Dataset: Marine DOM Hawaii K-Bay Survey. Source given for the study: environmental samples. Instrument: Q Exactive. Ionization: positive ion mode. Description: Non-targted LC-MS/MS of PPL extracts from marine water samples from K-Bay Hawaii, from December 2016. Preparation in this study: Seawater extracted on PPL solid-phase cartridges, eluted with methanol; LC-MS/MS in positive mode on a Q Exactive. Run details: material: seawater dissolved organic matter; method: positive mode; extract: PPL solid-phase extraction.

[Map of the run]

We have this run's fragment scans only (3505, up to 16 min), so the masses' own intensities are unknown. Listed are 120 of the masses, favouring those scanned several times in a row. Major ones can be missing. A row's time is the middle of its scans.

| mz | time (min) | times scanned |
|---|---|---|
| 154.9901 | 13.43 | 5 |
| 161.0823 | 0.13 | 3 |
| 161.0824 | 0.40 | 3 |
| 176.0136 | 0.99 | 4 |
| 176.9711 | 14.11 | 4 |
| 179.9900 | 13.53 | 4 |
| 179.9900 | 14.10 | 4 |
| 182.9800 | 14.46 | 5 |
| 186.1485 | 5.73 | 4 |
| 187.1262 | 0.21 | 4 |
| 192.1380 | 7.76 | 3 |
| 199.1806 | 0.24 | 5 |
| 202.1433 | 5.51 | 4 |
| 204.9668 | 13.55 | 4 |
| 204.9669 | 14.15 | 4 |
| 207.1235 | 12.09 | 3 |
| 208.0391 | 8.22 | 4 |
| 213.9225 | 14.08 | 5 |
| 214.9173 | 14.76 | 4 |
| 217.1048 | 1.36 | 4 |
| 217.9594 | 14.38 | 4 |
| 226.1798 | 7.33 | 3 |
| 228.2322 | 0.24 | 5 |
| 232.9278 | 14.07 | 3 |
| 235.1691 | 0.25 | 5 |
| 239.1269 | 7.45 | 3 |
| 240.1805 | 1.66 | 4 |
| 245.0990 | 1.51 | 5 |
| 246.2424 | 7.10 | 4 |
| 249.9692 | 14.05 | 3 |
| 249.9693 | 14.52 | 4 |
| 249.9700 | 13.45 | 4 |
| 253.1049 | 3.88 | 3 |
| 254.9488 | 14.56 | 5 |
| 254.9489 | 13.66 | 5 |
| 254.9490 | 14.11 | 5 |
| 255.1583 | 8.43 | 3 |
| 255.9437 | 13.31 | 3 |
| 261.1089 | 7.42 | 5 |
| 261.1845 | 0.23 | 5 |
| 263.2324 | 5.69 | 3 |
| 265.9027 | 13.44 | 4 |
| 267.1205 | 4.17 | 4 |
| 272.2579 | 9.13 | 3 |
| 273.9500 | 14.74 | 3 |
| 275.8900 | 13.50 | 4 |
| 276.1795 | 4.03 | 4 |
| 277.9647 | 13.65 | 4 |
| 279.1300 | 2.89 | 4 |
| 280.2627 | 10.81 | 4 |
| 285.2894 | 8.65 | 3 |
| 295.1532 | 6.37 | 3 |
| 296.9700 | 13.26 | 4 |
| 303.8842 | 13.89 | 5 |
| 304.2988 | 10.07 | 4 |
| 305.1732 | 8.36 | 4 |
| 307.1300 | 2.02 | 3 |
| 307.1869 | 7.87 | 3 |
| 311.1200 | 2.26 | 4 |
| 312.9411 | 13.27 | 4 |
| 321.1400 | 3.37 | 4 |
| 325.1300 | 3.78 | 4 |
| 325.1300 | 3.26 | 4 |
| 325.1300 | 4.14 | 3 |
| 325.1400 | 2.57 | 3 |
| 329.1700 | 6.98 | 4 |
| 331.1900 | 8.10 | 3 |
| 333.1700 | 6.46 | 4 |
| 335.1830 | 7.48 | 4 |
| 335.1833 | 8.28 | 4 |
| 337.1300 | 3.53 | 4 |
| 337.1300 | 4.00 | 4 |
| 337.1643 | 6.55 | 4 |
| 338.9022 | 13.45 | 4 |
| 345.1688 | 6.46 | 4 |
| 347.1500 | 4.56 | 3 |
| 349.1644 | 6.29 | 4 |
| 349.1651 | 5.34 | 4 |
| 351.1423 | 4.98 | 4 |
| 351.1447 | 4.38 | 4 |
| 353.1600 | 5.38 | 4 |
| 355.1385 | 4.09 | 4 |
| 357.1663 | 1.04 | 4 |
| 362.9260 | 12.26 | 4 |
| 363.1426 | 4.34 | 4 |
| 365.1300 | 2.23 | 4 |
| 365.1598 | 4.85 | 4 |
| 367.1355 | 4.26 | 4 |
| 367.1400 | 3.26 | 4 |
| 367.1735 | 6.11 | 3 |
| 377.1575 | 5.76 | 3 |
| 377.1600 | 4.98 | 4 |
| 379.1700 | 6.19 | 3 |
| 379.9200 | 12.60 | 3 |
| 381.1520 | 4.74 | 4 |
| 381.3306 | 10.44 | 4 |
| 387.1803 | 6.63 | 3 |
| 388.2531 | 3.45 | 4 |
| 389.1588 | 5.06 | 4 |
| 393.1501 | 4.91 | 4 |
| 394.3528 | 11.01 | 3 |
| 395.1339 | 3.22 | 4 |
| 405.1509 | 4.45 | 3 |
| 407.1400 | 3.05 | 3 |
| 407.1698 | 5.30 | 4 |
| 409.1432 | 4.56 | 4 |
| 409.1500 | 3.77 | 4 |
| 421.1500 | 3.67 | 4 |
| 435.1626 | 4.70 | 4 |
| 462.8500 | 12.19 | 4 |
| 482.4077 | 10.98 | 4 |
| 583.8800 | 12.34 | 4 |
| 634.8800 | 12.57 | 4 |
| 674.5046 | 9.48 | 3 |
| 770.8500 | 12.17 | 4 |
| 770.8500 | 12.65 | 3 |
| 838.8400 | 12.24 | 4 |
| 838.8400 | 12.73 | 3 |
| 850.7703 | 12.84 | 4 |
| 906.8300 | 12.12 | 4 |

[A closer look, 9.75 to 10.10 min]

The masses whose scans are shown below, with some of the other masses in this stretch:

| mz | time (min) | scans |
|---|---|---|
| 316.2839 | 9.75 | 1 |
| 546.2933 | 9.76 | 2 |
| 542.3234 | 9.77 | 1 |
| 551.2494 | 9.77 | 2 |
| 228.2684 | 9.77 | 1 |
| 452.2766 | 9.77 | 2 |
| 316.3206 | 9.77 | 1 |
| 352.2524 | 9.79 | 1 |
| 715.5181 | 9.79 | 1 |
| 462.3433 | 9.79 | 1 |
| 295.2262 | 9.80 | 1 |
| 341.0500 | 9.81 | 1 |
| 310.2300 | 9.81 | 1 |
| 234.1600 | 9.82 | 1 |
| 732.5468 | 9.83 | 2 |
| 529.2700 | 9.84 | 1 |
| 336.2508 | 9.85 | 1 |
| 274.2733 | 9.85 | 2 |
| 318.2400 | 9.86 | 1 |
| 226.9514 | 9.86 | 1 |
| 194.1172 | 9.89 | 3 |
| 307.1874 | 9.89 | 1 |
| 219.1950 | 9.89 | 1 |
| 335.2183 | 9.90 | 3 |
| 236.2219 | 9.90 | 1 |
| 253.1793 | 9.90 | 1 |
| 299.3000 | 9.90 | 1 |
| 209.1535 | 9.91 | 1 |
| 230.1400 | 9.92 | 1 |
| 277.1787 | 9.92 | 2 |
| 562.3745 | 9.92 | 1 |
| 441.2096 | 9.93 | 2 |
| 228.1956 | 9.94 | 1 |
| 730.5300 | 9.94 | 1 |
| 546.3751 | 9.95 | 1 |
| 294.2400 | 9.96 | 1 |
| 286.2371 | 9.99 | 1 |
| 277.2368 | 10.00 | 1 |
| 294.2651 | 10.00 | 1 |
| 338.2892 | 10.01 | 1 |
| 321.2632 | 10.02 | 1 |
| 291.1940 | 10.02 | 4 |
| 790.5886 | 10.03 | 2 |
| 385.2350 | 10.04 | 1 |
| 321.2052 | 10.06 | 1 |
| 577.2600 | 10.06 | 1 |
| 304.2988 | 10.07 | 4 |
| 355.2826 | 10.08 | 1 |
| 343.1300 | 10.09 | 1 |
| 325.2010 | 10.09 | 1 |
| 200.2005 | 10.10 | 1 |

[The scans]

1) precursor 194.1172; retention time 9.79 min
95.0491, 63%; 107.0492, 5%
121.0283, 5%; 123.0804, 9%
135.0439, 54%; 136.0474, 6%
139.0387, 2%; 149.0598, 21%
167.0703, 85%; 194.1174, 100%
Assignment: Composition C11H16NO2+; not identified further. Confidence 0.92.
Peaks: 194.1174 precursor | 149.0598 C9H9O2+ (C2H7N lost) | 135.0439 C8H7O2+ (C3H9N lost) | 123.0804 C8H11O+ (C3H5NO lost) | 121.0283 C7H5O2+ (C4H11N lost) | 107.0492 C7H7O+ (C4H9NO lost) | 95.0491 C6H7O+ (C5H9NO lost)

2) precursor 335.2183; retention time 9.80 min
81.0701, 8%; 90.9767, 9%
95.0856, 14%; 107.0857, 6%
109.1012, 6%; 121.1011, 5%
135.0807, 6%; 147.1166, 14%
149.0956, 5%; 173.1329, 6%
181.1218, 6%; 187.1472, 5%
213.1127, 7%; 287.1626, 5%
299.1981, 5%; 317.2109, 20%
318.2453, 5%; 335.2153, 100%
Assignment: Tentative formulas, best first: C18H32NaO4+, score 0.19. Losses from the precursor: 2 H2O to 299.1981. Small ions: 121.1011 C9H13+, 109.1012 C8H13+, 107.0857 C8H11+, 95.0856 C7H11+, 81.0701 C6H9+.

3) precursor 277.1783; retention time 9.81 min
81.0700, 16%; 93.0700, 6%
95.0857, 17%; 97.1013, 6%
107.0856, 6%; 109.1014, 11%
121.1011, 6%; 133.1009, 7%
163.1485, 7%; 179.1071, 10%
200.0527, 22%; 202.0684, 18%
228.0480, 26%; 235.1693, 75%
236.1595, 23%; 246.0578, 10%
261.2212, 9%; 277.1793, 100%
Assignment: Ion formula probably C17H25O3+. Confidence 0.72.
Peaks: 277.1793 precursor | 235.1693 C15H23O2+ (C2H2O lost) | 179.1071 C11H15O2+ (C6H10O lost) | 163.1485 C12H19+ | 133.1009 C10H13+ | 121.1011 C9H13+ | 109.1014 C8H13+ | 107.0856 C8H11+ | 97.1013 C7H13+ | 95.0857 C7H11+ | 93.0700 C7H9+ | 81.0700 C6H9+

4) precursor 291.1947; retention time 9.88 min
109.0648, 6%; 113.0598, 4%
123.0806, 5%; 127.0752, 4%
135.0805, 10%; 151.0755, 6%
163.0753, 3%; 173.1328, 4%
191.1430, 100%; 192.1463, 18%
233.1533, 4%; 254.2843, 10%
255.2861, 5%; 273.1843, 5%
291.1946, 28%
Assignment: Composition C18H27O3+; not identified further. Confidence 1.00.
Peaks: 291.1946 precursor | 273.1843 C18H25O2+ (H2O lost) | 191.1430 C13H19O+ | 151.0755 C9H11O2+ | 135.0805 C9H11O+ | 123.0806 C8H11O+ | 109.0648 C7H9O+

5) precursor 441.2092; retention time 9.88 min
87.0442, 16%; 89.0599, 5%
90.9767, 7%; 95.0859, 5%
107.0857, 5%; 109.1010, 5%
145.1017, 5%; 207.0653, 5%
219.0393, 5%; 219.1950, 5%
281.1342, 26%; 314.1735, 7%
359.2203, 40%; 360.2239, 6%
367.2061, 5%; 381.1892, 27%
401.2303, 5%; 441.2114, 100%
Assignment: Likely formula C20H34O9 ([M+Na]+, ion C20H34NaO9+). This scan alone may not settle the call. Confidence 0.86.
Peaks: 441.2114 precursor | 381.1892 C18H30NaO7+ (C2H4O2 lost) | 314.1735 C16H26O6+• | 281.1342 C13H22NaO5+ | 219.1950 C12H27O3+ | 207.0653 C11H11O4+ | 145.1017 C11H13+ | 109.1010 C8H13+ | 107.0857 C8H11+ | 95.0859 C7H11+ | 89.0599 C4H9O2+ | 87.0442 C4H7O2+

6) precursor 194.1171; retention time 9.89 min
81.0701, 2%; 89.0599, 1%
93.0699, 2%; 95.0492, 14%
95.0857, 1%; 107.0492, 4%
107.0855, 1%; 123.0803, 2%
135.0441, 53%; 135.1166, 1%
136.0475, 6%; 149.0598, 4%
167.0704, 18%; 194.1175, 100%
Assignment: Composition C11H16NO2+; not identified further. Confidence 0.92.
Peaks: 194.1175 precursor | 149.0598 C9H9O2+ (C2H7N lost) | 135.0441 C8H7O2+ (C3H9N lost) | 123.0803 C8H11O+ (C3H5NO lost) | 107.0492 C7H7O+ (C4H9NO lost) | 95.0492 C6H7O+ (C5H9NO lost)

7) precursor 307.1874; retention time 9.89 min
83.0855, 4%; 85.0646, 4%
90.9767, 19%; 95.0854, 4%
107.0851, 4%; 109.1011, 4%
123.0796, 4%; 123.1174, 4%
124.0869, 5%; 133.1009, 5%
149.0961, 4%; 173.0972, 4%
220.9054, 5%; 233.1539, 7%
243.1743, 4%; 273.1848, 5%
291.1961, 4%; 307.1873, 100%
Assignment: Ion formula probably C16H28NaO4+. Confidence 0.58.
Peaks: 307.1873 precursor | 233.1539 C15H21O2+ | 149.0961 C10H13O+ | 133.1009 C10H13+ | 123.1174 C9H15+ | 123.0796 C8H11O+ | 109.1011 C8H13+ | 107.0851 C8H11+ | 95.0854 C7H11+ | 85.0646 C5H9O+ | 83.0855 C6H11+

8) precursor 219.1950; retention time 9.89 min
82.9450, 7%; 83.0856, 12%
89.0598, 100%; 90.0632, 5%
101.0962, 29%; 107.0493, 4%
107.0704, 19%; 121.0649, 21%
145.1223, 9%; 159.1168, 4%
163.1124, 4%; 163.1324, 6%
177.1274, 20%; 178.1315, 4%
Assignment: [M+H]+ of C12H26O3; a weak lead is 1-[2-(2-butoxyethoxy)ethoxy]butane, CCCCOCCOCCOCCCC or something close to it. Confidence 0.50. Likely class: Organooxygen compounds.
Peaks: 163.1324 C8H19O3+ (C4H8 lost) | 145.1223 C8H17O2+ (C4H10O lost) | 107.0704 C4H11O3+ | 101.0962 C6H13O+ | 83.0856 C6H11+

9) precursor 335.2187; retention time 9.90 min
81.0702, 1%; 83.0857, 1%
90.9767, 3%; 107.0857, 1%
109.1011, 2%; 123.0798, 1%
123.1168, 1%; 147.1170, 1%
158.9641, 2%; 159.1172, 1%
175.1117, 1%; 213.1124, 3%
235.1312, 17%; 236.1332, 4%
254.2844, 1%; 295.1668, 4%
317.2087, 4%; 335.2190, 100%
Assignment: Ion formula probably C18H32NaO4+. Confidence 0.84.
Peaks: 335.2190 precursor | 317.2087 C18H30NaO3+ (H2O lost) | 235.1312 C12H20NaO3+ | 213.1124 C11H17O4+ | 175.1117 C12H15O+ | 159.1172 C12H15+ | 147.1170 C11H15+ | 123.1168 C9H15+ | 123.0798 C8H11O+ | 109.1011 C8H13+ | 107.0857 C8H11+ | 83.0857 C6H11+ | 81.0702 C6H9+

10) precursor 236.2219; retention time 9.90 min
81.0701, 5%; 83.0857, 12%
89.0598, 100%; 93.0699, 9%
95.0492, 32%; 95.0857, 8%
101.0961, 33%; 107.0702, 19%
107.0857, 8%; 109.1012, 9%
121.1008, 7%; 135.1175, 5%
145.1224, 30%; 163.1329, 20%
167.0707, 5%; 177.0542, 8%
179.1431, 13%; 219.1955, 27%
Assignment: Elutes with scan 8, and together they fit one molecule, C12H26O3, as [M+H]+ there and [M+NH4]+ here. Likely 1-[2-(2-butoxyethoxy)ethoxy]butane, CCCCOCCOCCOCCCC (C12H26O3, [M+NH4]+). Confidence 0.70. Likely class: Organooxygen compounds.
Ranked candidates for C12H26O3 [M+NH4]+: 1-[2-(2-butoxyethoxy)ethoxy]butane, CCCCOCCOCCOCCCC: 70% | other: 30%
Peaks: 219.1955 C12H27O3+ (NH3 lost) | 163.1329 C8H19O3+ (C4H11N lost) | 121.1008 C9H13+ | 109.1012 C8H13+ | 107.0857 C8H11+ | 107.0702 C4H11O3+ | 101.0961 C6H13O+ | 95.0857 C7H11+ | 93.0699 C7H9+ | 83.0857 C6H11+ | 81.0701 C6H9+

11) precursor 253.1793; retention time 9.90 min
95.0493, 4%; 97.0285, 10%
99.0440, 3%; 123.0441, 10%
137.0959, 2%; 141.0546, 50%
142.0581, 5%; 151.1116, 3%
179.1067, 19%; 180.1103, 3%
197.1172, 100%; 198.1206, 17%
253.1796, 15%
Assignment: Likely formula C15H24O3 ([M+H]+, ion C15H25O3+). Confidence 0.92.
Ranked candidates for C15H24O3 [M+H]+: 5,7-ditert-butyl-8-oxabicyclo[3.2.1]octane-3,6-dione, CC(C)(C)C1C(=O)C2(C(C)(C)C)CC(=O)CC1O2: 9% | CC(C)(C)CC(=O)C=CC=CC(=O)OC(C)(C)C (in silico): 4% | other: 87%
Peaks: 253.1796 precursor | 197.1172 C11H17O3+ (C4H8 lost) | 179.1067 C11H15O2+ (C4H10O lost) | 141.0546 C7H9O3+ | 123.0441 C7H7O2+ | 97.0285 C5H5O2+ | 95.0493 C6H7O+

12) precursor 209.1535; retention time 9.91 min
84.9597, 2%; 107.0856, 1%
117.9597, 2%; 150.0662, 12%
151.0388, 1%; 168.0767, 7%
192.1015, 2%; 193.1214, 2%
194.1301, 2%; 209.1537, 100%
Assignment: Composition C13H21O2+; not identified further. This scan alone may not settle the call.

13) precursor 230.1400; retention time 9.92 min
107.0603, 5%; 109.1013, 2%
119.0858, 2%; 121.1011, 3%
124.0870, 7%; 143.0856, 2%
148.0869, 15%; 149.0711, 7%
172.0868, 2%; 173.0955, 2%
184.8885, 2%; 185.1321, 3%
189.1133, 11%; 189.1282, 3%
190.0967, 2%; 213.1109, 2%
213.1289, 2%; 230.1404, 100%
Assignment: Composition C12H16N5+; not identified further. Confidence 1.00. Likely class: Diazines.
Peaks: 230.1404 precursor | 189.1133 C10H13N4+ (C2H3N lost) | 173.0955 C10H11N3+• | 172.0868 C10H10N3+ (C2H6N2 lost) | 148.0869 C8H10N3+ (C4H6N2 lost) | 124.0870 C6H10N3+ | 121.1011 C9H13+ | 119.0858 C9H11+ | 109.1013 C8H13+ | 107.0603 C6H7N2+

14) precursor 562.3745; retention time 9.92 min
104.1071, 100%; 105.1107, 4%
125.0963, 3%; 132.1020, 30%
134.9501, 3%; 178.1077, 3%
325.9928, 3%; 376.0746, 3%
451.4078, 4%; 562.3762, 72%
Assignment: [M+H]+ of C32H51NO7; a weak lead is LDGCC 22:6, CCC=CCC=CCC=CCC=CCC=CCC=CCCC(=O)OCC(O)COC(OCC[N+](C)(C)C)C(=O)[O-] or something close to it. Confidence 0.65.
Peaks: 562.3762 precursor | 132.1020 C6H14NO2+ | 104.1071 C5H14NO+

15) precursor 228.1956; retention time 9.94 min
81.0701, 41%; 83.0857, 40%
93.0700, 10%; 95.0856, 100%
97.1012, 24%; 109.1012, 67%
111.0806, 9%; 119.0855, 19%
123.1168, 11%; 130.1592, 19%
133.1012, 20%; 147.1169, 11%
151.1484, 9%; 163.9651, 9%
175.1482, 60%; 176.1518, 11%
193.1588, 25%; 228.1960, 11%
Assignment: Composition C13H26NO2+; not identified further. Confidence 1.00. Likely class: Fatty Acyls.
Peaks: 228.1960 precursor | 193.1588 C13H21O+ (H2O + NH3 lost) | 175.1482 C13H19+ (2 H2O + NH3 lost) | 151.1484 C11H19+ (C2H7NO2 lost) | 147.1169 C11H15+ | 133.1012 C10H13+ | 130.1592 C8H20N+ (C5H6O2 lost) | 123.1168 C9H15+ | 119.0855 C9H11+ | 111.0806 C7H11O+ | 109.1012 C8H13+ | 97.1012 C7H13+ | 95.0856 C7H11+ | 93.0700 C7H9+ | 83.0857 C6H11+ | 81.0701 C6H9+

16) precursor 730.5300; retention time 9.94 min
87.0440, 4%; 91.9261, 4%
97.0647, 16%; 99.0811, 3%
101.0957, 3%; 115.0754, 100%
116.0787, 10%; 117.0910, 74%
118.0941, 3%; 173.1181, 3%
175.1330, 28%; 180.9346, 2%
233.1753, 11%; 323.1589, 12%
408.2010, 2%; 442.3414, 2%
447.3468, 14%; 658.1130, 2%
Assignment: Likely formula C36H72O13 ([M+NH4]+, ion C36H76NO13+). Confidence 0.77.
Ranked candidates for C36H72O13 [M+NH4]+: CC(O)COC(C)COC(C)COC(C)COC(C)COC(C)COC(C)COC(C)COC(C)COC(C)COC(C)COCC1CO1 (in silico): 11% | other: 89%
Peaks: 233.1753 C12H25O4+ | 175.1330 C9H19O3+ | 117.0910 C6H13O2+ | 115.0754 C6H11O2+ | 97.0647 C6H9O+

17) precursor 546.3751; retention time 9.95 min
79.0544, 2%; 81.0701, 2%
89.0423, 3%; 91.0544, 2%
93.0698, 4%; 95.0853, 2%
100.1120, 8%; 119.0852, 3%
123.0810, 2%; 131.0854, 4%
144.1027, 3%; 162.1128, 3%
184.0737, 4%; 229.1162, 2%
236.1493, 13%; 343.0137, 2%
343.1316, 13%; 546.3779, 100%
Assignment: [M+H]+ of LDGTS 22:6, C32H51NO6 (rule-based lipid annotation).
Peaks: 546.3779 precursor | 236.1493 C10H22NO5+ | 162.1128 C7H16NO3+ | 144.1027 C7H14NO2+ | 131.0854 C10H11+ | 123.0810 C8H11O+ | 119.0852 C9H11+ | 100.1120 C6H14N+ | 95.0853 C7H11+ | 93.0698 C7H9+ | 91.0544 C7H7+ | 81.0701 C6H9+ | 79.0544 C6H7+

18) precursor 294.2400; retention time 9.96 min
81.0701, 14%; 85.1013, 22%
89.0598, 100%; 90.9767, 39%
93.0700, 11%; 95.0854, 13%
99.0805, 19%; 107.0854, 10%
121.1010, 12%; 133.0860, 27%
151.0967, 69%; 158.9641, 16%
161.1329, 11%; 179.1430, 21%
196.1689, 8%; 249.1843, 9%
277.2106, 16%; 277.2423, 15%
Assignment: Ion formula probably C18H32NO2+. Confidence 0.78.
Peaks: 249.1843 C16H25O2+ (C2H7N lost) | 196.1689 C12H22NO+ (C6H10O lost) | 179.1430 C12H19O+ | 161.1329 C12H17+ | 121.1010 C9H13+ | 107.0854 C8H11+ | 99.0805 C6H11O+ | 95.0854 C7H11+ | 93.0700 C7H9+ | 85.1013 C6H13+ | 81.0701 C6H9+

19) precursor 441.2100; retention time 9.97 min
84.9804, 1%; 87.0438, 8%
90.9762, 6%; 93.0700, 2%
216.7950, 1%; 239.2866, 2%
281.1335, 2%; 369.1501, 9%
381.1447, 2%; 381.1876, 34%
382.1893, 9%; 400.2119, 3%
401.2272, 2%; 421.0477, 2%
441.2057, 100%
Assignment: Losses from the precursor: C2H4O2 to 381.1876. Small ions: 93.0700 C7H9+, 87.0438 C4H7O2+.

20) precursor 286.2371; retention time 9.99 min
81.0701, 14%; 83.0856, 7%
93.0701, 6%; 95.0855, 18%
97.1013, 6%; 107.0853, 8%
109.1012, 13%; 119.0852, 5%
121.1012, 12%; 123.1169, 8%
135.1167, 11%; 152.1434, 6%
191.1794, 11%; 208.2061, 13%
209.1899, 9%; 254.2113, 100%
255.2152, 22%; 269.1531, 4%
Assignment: Likely formula C16H31NO3 ([M+H]+, ion C16H32NO3+). Confidence 0.97.
Peaks: 254.2113 C15H28NO2+ (CH4O lost) | 209.1899 C14H25O+ (C2H7NO2 lost) | 208.2061 C14H26N+ (C2H6O3 lost) | 191.1794 C14H23+ | 152.1434 C10H18N+ | 135.1167 C10H15+ | 123.1169 C9H15+ | 121.1012 C9H13+ | 119.0852 C9H11+ | 109.1012 C8H13+ | 107.0853 C8H11+ | 97.1013 C7H13+ | 95.0855 C7H11+ | 93.0701 C7H9+ | 83.0856 C6H11+ | 81.0701 C6H9+

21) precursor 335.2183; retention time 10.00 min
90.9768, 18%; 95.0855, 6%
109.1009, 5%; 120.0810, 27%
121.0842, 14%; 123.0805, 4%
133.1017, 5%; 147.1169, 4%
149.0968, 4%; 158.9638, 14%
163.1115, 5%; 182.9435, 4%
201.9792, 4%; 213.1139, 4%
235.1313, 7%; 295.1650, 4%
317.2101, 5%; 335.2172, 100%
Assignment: Small ions: 149.0968 C10H13O+, 133.1017 C10H13+, 120.0810 C8H10N+, 109.1009 C8H13+, 95.0855 C7H11+. Commonly read as 120.0810 (phenylalanine immonium), though other structures fit.

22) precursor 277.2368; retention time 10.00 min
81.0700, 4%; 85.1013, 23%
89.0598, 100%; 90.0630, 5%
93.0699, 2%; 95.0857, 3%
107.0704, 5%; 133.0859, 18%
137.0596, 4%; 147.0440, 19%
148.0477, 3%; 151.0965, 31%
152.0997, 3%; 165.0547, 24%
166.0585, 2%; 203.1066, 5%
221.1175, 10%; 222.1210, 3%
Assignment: Tentatively 2-[2-(2-nonoxyethoxy)ethoxy]ethanol, CCCCCCCCCOCCOCCOCCO (C15H32O4, [M+H]+). Confidence 0.61. Likely class: Organooxygen compounds.
Ranked candidates for C15H32O4 [M+H]+: 2-[2-(2-nonoxyethoxy)ethoxy]ethanol, CCCCCCCCCOCCOCCOCCO: 61% | other: 39%
Peaks: 151.0965 C6H15O4+ | 107.0704 C4H11O3+ | 85.1013 C6H13+

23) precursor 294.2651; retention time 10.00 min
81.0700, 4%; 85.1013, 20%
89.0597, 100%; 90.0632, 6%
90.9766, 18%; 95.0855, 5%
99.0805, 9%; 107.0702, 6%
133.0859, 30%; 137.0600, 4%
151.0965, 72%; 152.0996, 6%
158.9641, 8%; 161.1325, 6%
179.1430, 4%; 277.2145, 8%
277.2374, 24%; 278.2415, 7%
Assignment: Elutes with scan 22, and the two masses fit one molecule, C15H32O4, as [M+H]+ there and [M+NH4]+ here. That would make the ion C15H36NO4+.
Ranked candidates for C15H32O4 [M+NH4]+: 2-[2-(2-nonoxyethoxy)ethoxy]ethanol, CCCCCCCCCOCCOCCOCCO: 45% | 2-[2-[2-(7-methyloctoxy)ethoxy]ethoxy]ethanol, CC(C)CCCCCCOCCOCCOCCO: 4% | other: 51%
Peaks: 277.2374 C15H33O4+ (NH3 lost) | 161.1325 C12H17+ | 151.0965 C6H15O4+ | 107.0702 C4H11O3+ | 99.0805 C6H11O+ | 95.0855 C7H11+ | 85.1013 C6H13+ | 81.0700 C6H9+

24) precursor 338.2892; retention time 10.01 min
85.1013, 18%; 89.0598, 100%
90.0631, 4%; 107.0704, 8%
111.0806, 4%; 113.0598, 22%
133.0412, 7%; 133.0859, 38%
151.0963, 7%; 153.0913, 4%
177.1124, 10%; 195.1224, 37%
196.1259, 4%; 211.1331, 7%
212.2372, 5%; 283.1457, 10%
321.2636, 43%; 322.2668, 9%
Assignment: Likely formula C17H36O5 ([M+NH4]+, ion C17H40NO5+). Confidence 0.96. Likely class: Organooxygen compounds.
Ranked candidates for C17H36O5 [M+NH4]+: 2-[2-[2-(2-nonoxyethoxy)ethoxy]ethoxy]ethanol, CCCCCCCCCOCCOCCOCCOCCO: 34% | 2-[2-[2-[2-(7-methyloctoxy)ethoxy]ethoxy]ethoxy]ethanol, CC(C)CCCCCCOCCOCCOCCOCCO: 6% | other: 60%
Peaks: 321.2636 C17H37O5+ (NH3 lost) | 212.2372 C14H30N+ | 195.1224 C8H19O5+ | 153.0913 C9H13O2+ | 151.0963 C6H15O4+ | 113.0598 C6H9O2+ | 111.0806 C7H11O+ | 107.0704 C4H11O3+ | 85.1013 C6H13+

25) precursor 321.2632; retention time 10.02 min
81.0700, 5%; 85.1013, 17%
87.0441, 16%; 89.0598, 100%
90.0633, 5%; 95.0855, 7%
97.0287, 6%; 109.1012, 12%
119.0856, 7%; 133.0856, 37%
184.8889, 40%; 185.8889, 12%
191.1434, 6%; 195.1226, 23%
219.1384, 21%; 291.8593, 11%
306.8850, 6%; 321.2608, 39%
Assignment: Elutes with scan 24, and the two masses fit one molecule, C17H36O5, as [M+NH4]+ there and [M+H]+ here. That would make the ion C17H37O5+.
Ranked candidates for C17H36O5 [M+H]+: 2-[2-[2-(2-nonoxyethoxy)ethoxy]ethoxy]ethanol, CCCCCCCCCOCCOCCOCCOCCO: 35% | other: 65%
Peaks: 321.2608 precursor | 195.1226 C8H19O5+ | 119.0856 C9H11+ | 109.1012 C8H13+ | 97.0287 C5H5O2+ | 95.0855 C7H11+ | 87.0441 C4H7O2+ | 85.1013 C6H13+ | 81.0700 C6H9+

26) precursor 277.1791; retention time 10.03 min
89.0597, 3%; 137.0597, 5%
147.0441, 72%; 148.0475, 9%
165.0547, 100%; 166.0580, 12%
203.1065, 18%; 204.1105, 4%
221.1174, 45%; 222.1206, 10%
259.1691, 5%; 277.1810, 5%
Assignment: Tentatively 3,5-Di-tert-butyl-4-hydroxycinnamic acid, (E)-, CC(C)(C)c1cc(C=CC(=O)O)cc(C(C)(C)C)c1O (C17H24O3, [M+H]+). Confidence 0.70. Likely class: Cinnamic acids and derivatives.
Ranked candidates for C17H24O3 [M+H]+: 3,5-Di-tert-butyl-4-hydroxycinnamic acid, (E)-, CC(C)(C)c1cc(C=CC(=O)O)cc(C(C)(C)C)c1O: 70% | 6,8-ditert-butyl-2-hydroxy-2,3-dihydrochromen-4-one, CC(C)(C)c1cc2c(c(C(C)(C)C)c1)OC(O)CC2=O: 4% | other: 26%
Peaks: 277.1810 precursor | 259.1691 C17H23O2+ (H2O lost) | 221.1174 C13H17O3+ (C4H8 lost) | 203.1065 C13H15O2+ (C4H10O lost) | 165.0547 C9H9O3+ | 147.0441 C9H7O2+ | 137.0597 C8H9O2+

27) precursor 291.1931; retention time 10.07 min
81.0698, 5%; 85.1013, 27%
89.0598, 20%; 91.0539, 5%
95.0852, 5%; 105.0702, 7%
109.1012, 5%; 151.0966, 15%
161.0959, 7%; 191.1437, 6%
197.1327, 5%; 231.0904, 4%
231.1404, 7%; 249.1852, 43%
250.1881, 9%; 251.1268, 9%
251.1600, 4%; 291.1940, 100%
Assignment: Ion formula probably C18H27O3+. This scan alone may not settle the call. Confidence 0.83.
Peaks: 291.1940 precursor | 249.1852 C16H25O2+ (C2H2O lost) | 197.1327 C15H17+ | 191.1437 C13H19O+ | 161.0959 C11H13O+ | 109.1012 C8H13+ | 105.0702 C8H9+ | 95.0852 C7H11+ | 91.0539 C7H7+ | 85.1013 C6H13+ | 81.0698 C6H9+

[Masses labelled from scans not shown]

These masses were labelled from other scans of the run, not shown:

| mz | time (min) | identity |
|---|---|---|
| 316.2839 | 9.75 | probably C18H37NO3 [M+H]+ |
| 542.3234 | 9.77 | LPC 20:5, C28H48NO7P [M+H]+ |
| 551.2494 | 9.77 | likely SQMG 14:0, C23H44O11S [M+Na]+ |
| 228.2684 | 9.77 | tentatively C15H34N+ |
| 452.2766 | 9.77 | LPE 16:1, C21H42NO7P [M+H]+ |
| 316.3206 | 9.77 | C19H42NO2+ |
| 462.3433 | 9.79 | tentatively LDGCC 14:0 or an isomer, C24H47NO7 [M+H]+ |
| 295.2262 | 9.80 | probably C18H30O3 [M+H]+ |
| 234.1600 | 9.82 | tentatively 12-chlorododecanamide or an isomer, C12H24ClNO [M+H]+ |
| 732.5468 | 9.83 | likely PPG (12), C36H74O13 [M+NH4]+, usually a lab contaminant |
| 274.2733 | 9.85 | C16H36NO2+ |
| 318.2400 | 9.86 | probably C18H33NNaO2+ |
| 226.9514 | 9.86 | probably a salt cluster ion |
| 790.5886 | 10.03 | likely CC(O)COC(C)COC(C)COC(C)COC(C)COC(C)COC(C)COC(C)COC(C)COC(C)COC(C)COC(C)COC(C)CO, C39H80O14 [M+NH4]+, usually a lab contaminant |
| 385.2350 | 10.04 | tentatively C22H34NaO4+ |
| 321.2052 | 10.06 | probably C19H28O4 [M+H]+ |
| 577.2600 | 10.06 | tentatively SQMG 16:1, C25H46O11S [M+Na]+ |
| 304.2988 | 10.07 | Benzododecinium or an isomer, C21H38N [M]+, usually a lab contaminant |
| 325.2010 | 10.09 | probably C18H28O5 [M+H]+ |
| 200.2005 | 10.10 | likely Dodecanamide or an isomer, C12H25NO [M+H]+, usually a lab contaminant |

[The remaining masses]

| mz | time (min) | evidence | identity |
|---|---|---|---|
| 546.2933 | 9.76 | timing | probably [M+NH4]+ of the molecule that gives 551.2494 (likely SQMG 14:0) |
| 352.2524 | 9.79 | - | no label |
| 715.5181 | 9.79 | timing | probably [M+H]+ of the molecule that gives 732.5468 (likely PPG (12)), usually a lab contaminant |
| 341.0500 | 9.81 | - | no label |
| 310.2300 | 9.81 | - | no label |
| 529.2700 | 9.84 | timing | probably [M+H]+ of the molecule that gives 551.2494 (likely SQMG 14:0) |
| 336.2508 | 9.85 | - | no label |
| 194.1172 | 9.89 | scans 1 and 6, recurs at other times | C11H16NO2+ (perhaps background, or a peak's tail) |
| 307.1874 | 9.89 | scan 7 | tentatively C16H28NaO4+ |
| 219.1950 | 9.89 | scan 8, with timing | probably [M+H]+ of the molecule that gives 236.2219 (likely 1-[2-(2-butoxyethoxy)ethoxy]butane), usually a lab contaminant |
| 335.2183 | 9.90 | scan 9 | tentatively C18H32NaO4+ |
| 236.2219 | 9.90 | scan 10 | likely 1-[2-(2-butoxyethoxy)ethoxy]butane, C12H26O3 [M+NH4]+, usually a lab contaminant |
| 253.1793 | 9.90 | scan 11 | probably C15H24O3 [M+H]+ |
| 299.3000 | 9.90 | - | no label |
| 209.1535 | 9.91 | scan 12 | probably C13H21O2+ |
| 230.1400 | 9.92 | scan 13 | C12H16N5+ |
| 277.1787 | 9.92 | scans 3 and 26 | tentatively 3,5-Di-tert-butyl-4-hydroxycinnamic acid, (E)-, C17H24O3 [M+H]+, usually a lab contaminant |
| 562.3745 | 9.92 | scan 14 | tentatively LDGCC 22:6 or an isomer, C32H51NO7 [M+H]+ |
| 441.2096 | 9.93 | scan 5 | probably C20H34O9 [M+Na]+ |
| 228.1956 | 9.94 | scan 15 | C13H26NO2+ |
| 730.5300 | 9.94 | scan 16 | probably C36H72O13 [M+NH4]+ |
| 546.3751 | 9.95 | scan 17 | LDGTS 22:6, C32H51NO6 [M+H]+ |
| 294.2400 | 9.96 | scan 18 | tentatively C18H32NO2+ |
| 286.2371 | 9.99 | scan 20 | probably C16H31NO3 [M+H]+ |
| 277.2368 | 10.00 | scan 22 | tentatively 2-[2-(2-nonoxyethoxy)ethoxy]ethanol, C15H32O4 [M+H]+, usually a lab contaminant |
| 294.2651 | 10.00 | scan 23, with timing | probably [M+NH4]+ of the molecule that gives 277.2368 (tentatively 2-[2-(2-nonoxyethoxy)ethoxy]ethanol), usually a lab contaminant |
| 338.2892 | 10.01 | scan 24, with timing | probably [M+NH4]+ of the molecule that gives 321.2632 (C17H36O5) |
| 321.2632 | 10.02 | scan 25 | probably C17H36O5 [M+H]+ |
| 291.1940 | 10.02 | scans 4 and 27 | C18H27O3+ |
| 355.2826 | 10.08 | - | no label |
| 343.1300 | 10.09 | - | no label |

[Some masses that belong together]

- At 9.77 min, 3 masses probably come from one molecule, likely SQMG 14:0 (C23H44O11S): 551.2494 [M+Na]+, 529.2700 [M+H]+ and 546.2933 [M+NH4]+.
- At 9.83 min, 2 masses probably come from one molecule, likely PPG (12) (C36H74O13), usually a lab contaminant: 732.5468 [M+NH4]+ and 715.5181 [M+H]+.
- At 9.90 min, 2 masses probably come from one molecule, likely 1-[2-(2-butoxyethoxy)ethoxy]butane (C12H26O3), usually a lab contaminant: 236.2219 [M+NH4]+ and 219.1950 [M+H]+.
- At 10.00 min, 2 masses probably come from one molecule, tentatively 2-[2-(2-nonoxyethoxy)ethoxy]ethanol (C15H32O4), usually a lab contaminant: 277.2368 [M+H]+ and 294.2651 [M+NH4]+.
- At 10.02 min, 2 masses probably come from one molecule, C17H36O5: 321.2632 [M+H]+ and 338.2892 [M+NH4]+.